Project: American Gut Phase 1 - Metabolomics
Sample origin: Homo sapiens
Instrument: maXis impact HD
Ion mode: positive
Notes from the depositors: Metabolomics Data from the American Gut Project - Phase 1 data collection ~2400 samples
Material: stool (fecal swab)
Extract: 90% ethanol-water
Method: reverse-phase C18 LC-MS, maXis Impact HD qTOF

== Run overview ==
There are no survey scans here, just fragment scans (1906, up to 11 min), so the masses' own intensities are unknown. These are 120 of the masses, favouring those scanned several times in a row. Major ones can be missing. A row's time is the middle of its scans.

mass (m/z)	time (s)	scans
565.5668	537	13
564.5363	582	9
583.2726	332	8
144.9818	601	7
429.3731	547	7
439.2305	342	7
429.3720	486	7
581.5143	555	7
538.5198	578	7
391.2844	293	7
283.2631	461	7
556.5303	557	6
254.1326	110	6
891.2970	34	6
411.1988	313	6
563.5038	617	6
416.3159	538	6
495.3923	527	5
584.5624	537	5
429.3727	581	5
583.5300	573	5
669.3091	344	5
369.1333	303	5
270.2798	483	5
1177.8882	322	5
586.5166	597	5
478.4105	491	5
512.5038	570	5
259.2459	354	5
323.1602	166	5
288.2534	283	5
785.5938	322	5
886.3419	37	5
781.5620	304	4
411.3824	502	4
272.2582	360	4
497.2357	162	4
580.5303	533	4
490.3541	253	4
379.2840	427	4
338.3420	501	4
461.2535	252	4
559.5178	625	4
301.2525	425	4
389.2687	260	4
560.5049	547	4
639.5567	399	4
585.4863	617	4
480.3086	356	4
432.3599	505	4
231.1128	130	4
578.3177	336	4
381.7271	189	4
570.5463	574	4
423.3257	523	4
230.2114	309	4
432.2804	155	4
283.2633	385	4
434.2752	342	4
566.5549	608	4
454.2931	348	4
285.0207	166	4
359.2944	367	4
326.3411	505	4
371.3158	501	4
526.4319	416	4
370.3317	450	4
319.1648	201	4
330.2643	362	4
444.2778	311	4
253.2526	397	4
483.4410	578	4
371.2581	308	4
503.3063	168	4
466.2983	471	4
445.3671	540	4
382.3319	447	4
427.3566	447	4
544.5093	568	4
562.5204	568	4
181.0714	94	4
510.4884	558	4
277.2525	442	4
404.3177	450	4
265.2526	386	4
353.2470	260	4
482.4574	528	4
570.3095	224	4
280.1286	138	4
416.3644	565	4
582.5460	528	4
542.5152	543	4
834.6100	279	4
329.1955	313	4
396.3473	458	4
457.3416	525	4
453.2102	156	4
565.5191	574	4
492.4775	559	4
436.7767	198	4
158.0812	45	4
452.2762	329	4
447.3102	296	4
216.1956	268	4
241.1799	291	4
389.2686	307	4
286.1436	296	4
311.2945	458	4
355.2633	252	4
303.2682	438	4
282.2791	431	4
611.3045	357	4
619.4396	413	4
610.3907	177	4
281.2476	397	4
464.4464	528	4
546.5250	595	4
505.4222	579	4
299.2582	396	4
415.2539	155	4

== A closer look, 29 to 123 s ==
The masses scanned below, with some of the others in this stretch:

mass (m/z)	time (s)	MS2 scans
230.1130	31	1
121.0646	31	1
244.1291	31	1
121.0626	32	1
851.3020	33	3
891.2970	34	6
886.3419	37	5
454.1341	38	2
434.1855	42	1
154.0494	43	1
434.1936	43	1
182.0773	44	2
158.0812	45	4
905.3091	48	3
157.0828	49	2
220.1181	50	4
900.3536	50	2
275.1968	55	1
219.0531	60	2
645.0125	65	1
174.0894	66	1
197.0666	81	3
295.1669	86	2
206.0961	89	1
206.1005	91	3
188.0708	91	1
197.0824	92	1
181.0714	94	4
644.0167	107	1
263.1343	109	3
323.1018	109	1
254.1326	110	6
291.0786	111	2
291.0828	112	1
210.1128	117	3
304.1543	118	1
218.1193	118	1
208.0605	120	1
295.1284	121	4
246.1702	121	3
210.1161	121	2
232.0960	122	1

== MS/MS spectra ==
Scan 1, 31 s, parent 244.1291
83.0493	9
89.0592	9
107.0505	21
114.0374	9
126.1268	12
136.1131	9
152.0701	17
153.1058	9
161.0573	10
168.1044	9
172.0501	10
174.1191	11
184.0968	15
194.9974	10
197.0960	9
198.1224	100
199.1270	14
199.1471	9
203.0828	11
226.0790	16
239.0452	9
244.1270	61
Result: Precursor loses CH2O2 to 198.1224. Small ions: 152.0701 C8H10NO2+, 89.0592 C4H9O2+, 83.0493 C5H7O+.

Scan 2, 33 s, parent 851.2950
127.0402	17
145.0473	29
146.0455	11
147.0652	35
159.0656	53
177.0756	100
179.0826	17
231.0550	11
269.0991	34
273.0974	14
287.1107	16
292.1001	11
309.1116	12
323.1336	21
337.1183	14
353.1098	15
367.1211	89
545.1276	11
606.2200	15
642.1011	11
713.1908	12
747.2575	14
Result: Ion formula probably C38H52NaO20+. Estimated probability 0.55.
Assigned peaks:
- 145.0473 C4H10NaO4+
- 147.0652 C6H11O4+
- 159.0656 C7H11O4+
- 177.0756 C7H13O5+
- 269.0991 C11H18NaO6+
- 273.0974 C12H17O7+
- 287.1107 C11H20NaO7+
- 309.1116 C19H17O4+
- 323.1336 C13H23O9+
- 337.1183 C22H18NaO2+
- 367.1211 C12H24NaO11+
- 642.1011 C24H27NaO19+•

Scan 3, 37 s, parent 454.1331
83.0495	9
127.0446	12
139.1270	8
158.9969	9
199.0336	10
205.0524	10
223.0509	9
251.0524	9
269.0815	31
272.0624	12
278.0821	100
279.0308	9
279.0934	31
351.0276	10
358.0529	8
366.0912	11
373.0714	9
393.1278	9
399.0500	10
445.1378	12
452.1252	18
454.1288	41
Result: Small ions: 83.0495 C5H7O+.

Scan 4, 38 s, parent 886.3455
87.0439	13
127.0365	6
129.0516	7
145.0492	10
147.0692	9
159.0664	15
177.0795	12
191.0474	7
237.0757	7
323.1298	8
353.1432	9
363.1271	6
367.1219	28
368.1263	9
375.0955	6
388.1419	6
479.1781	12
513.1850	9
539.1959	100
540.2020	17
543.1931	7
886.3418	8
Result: Small ions: 159.0664 C8H7N4+, 145.0492 C6H9O4+, 87.0439 C4H7O2+.

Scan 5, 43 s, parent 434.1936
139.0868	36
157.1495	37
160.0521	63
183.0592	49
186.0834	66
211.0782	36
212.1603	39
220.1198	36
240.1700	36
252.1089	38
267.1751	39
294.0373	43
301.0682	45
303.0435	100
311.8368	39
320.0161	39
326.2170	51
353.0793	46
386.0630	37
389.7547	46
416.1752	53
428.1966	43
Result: Small ions: 139.0868 C7H11N2O+.

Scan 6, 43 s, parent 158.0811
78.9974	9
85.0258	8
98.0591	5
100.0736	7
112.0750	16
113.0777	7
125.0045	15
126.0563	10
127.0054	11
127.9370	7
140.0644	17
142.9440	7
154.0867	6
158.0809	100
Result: C7H12NO3+; most likely C7H11NO3 as [M+H]+. No structure assigned.

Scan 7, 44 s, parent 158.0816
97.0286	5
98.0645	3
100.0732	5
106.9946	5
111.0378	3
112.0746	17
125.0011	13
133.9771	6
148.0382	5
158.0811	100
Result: Composition C7H12NO3+; not identified further. This scan alone may not settle the call.

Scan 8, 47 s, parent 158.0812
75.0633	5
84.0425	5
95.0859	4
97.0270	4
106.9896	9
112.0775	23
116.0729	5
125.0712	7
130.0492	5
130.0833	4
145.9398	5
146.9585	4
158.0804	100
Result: C7H12NO3+; most likely C7H11NO3 as [M+H]+. No structure assigned.

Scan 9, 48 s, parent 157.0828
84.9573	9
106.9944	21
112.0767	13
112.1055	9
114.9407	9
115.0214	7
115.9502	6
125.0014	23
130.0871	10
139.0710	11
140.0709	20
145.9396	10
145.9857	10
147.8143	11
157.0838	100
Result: Ion formula probably C6H14NaO3+. This spectrum alone may not be enough to confirm it.

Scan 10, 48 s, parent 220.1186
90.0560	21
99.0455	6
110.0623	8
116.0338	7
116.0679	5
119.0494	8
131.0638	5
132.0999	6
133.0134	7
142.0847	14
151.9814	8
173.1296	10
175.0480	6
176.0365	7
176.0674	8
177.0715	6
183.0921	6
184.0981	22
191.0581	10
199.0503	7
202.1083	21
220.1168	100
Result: Composition C9H18NO5+; not identified further. This scan alone may not settle the call.

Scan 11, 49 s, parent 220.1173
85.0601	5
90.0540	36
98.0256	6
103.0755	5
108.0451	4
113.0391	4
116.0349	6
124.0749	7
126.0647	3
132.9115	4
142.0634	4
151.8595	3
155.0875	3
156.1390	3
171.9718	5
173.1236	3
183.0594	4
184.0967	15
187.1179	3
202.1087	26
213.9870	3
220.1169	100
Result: [M+H]+ of C9H17NO5, probably pantothenic acid, CC(C)(CO)C(O)C(=O)NCCC(=O)O. Estimated probability 0.86. Likely class: Organooxygen compounds. This scan alone may not settle the call.
Structure candidates for C9H17NO5 [M+H]+, most likely first:
- pantothenic acid, CC(C)(CO)C(O)C(=O)NCCC(=O)O 86%
- not listed 14%
Assigned peaks:
- 90.0540 C3H8NO2+ loss of C6H10O3
- 103.0755 C5H11O2+ loss of C4H7NO3
- 108.0451 C6H6NO+
- 113.0391 C9H5+
- 116.0349 C4H6NO3+ loss of C5H12O2
- 124.0749 C7H10NO+
- 184.0967 C9H14NO3+ loss of 2 H2O
- 220.1169 C9H18NO5+ (precursor)

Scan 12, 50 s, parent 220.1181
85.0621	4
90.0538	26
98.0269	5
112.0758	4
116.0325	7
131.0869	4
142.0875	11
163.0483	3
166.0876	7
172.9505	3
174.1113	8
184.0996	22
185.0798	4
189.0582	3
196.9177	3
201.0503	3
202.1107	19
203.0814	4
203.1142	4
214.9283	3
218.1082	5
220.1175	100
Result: Tentatively pantothenic acid, CC(C)(CO)C(O)C(=O)NCCC(=O)O (C9H17NO5, [M+H]+).

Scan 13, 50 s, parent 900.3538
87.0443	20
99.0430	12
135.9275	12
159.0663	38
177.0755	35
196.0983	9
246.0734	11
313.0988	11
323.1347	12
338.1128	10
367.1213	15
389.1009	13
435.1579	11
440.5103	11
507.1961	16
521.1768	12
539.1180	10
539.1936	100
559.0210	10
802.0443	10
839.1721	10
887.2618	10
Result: Small ions: 159.0663 C8H7N4+, 87.0443 C4H7O2+.

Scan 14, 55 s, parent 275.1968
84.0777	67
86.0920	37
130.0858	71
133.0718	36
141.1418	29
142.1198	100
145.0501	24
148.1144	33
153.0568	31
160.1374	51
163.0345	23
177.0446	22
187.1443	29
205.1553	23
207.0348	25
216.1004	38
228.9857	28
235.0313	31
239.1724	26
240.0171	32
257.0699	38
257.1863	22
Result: Precursor loses H2O to 257.1863. Small ions: 130.0858 C6H12NO2+.

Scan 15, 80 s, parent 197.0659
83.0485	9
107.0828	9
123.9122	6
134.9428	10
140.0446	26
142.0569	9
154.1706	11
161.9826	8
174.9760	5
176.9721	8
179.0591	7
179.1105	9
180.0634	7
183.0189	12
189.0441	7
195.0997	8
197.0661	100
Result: Composition C7H9N4O3+; not identified further. This scan alone may not settle the call.

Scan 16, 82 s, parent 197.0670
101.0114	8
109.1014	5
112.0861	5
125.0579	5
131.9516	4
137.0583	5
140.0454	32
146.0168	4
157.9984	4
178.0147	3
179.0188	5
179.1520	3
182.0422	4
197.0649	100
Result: Small ions: 140.0454 C5H6N3O2+. Tentative formulas, best first: C7H9N4O3+ 0.13.

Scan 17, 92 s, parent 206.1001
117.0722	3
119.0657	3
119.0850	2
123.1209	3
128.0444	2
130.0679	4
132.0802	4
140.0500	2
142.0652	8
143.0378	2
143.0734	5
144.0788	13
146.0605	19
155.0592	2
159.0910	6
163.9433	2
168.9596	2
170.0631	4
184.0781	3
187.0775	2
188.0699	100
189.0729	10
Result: Unknown.

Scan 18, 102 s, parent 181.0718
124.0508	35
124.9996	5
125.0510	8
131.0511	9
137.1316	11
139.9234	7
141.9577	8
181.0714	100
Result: Tentatively Theophylline, Cn1c(=O)c2[nH]cnc2n(C)c1=O (C7H8N4O2, [M+H]+).

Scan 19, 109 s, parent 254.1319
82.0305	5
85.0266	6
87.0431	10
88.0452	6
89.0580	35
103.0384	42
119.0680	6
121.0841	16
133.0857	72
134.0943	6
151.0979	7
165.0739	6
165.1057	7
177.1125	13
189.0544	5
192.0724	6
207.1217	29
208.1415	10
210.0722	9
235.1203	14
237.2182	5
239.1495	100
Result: Not annotated.

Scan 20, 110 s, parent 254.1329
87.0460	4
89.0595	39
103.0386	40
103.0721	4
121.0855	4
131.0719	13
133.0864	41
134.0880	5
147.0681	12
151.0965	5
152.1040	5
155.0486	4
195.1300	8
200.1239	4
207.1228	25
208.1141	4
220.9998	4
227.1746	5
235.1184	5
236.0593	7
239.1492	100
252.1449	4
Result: Small ions: 151.0965 C6H15O4+, 103.0386 C4H7O3+, 89.0595 C4H9O2+. Possible markers: 89.0595 (polyethylene glycol unit).

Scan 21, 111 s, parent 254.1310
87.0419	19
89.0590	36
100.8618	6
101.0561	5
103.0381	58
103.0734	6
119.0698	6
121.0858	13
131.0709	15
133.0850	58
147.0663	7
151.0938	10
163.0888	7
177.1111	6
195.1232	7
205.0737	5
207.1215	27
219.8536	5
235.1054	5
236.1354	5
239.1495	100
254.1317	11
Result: No annotation.

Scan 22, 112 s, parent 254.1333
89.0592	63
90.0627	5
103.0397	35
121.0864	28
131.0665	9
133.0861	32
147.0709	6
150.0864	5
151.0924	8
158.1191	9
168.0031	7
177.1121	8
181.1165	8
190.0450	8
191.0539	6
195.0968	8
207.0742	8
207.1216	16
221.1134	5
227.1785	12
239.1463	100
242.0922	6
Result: Small ions: 121.0864 C5H13O3+, 89.0592 C4H9O2+. Possible markers: 89.0592 (polyethylene glycol unit).

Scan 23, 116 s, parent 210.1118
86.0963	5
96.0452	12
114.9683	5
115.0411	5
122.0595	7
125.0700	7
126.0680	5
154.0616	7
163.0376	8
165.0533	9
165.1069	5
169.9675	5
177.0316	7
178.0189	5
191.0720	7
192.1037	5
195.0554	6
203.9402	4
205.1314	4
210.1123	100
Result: Ion formula probably C11H16NO3+. This scan alone may not settle the call.

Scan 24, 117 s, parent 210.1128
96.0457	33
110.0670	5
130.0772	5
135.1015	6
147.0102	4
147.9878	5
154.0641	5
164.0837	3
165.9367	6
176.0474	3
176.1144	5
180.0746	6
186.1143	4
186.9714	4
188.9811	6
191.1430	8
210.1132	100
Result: Ion formula probably C11H16NO3+. This scan alone may not settle the call.

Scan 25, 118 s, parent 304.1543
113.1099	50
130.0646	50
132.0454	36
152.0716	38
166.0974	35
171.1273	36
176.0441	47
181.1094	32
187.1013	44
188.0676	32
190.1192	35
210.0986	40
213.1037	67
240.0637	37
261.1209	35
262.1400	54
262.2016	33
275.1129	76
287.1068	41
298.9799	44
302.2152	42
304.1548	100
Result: Composition C17H22NO4+; not identified further. This scan alone may not settle the call. Much of the strong signal is not assigned to this ion.

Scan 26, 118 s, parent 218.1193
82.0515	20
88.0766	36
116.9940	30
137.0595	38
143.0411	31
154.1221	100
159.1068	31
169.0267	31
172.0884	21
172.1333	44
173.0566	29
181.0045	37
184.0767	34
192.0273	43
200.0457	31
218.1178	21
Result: Small ions: 172.1333 C9H18NO2+, 154.1221 C9H16NO+.

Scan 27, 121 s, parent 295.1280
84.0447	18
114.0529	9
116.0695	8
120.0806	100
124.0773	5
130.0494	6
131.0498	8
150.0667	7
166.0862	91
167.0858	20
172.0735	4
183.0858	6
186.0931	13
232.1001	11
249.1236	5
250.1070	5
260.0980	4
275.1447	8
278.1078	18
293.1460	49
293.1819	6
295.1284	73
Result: Tentatively Glutamylphenylalanine, NC(CCC(=O)NC(Cc1ccccc1)C(=O)O)C(=O)O (C14H18N2O5, [M+H]+). Estimated probability 0.56.
Structure candidates for C14H18N2O5 [M+H]+, most likely first:
- Glutamylphenylalanine, NC(CCC(=O)NC(Cc1ccccc1)C(=O)O)C(=O)O 56%
- not listed 44%
Assigned peaks:
- 84.0447 C4H6NO+
- 116.0695 C5H10NO2+ loss of C9H9NO3
- 120.0806 C8H10N+ loss of C6H9NO5
- 130.0494 C5H8NO3+ loss of C9H11NO2
- 131.0498 C9H7O+ loss of C5H12N2O4
- 166.0862 C9H12NO2+ loss of C5H7NO3
- 167.0858 C13H11+
- 249.1236 C13H17N2O3+ loss of CH2O2
- 250.1070 C13H16NO4+ loss of CH3NO
- 295.1284 C14H19N2O5+ (precursor)

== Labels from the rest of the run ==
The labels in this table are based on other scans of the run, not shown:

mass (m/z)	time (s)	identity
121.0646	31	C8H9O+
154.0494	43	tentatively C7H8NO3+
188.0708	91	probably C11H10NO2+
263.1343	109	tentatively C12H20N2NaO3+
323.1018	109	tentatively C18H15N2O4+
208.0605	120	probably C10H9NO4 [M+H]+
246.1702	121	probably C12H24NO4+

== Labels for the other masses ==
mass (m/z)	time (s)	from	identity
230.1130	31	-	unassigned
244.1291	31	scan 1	unassigned
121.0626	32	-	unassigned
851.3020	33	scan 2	tentatively C38H52NaO20+
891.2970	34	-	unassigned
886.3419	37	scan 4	unassigned
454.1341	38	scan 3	unassigned
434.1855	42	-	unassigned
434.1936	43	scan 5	unassigned
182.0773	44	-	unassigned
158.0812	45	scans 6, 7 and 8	probably C7H11NO3 [M+H]+
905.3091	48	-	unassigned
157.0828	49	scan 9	tentatively C6H14NaO3+
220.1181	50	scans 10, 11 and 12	likely pantothenic acid, C9H17NO5 [M+H]+
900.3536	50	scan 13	unassigned
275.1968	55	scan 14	unassigned
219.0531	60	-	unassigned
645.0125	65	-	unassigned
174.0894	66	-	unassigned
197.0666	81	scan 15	probably C7H9N4O3+
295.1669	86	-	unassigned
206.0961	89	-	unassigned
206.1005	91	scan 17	unassigned
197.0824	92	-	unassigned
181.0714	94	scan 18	tentatively Theophylline, C7H8N4O2 [M+H]+
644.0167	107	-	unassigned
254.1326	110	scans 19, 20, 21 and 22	unassigned
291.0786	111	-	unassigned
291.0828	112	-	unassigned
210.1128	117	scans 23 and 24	tentatively C11H16NO3+
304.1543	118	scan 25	probably C17H22NO4+ (the spectrum may be mixed)
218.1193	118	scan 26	unassigned
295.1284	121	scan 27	tentatively Glutamylphenylalanine, C14H18N2O5 [M+H]+
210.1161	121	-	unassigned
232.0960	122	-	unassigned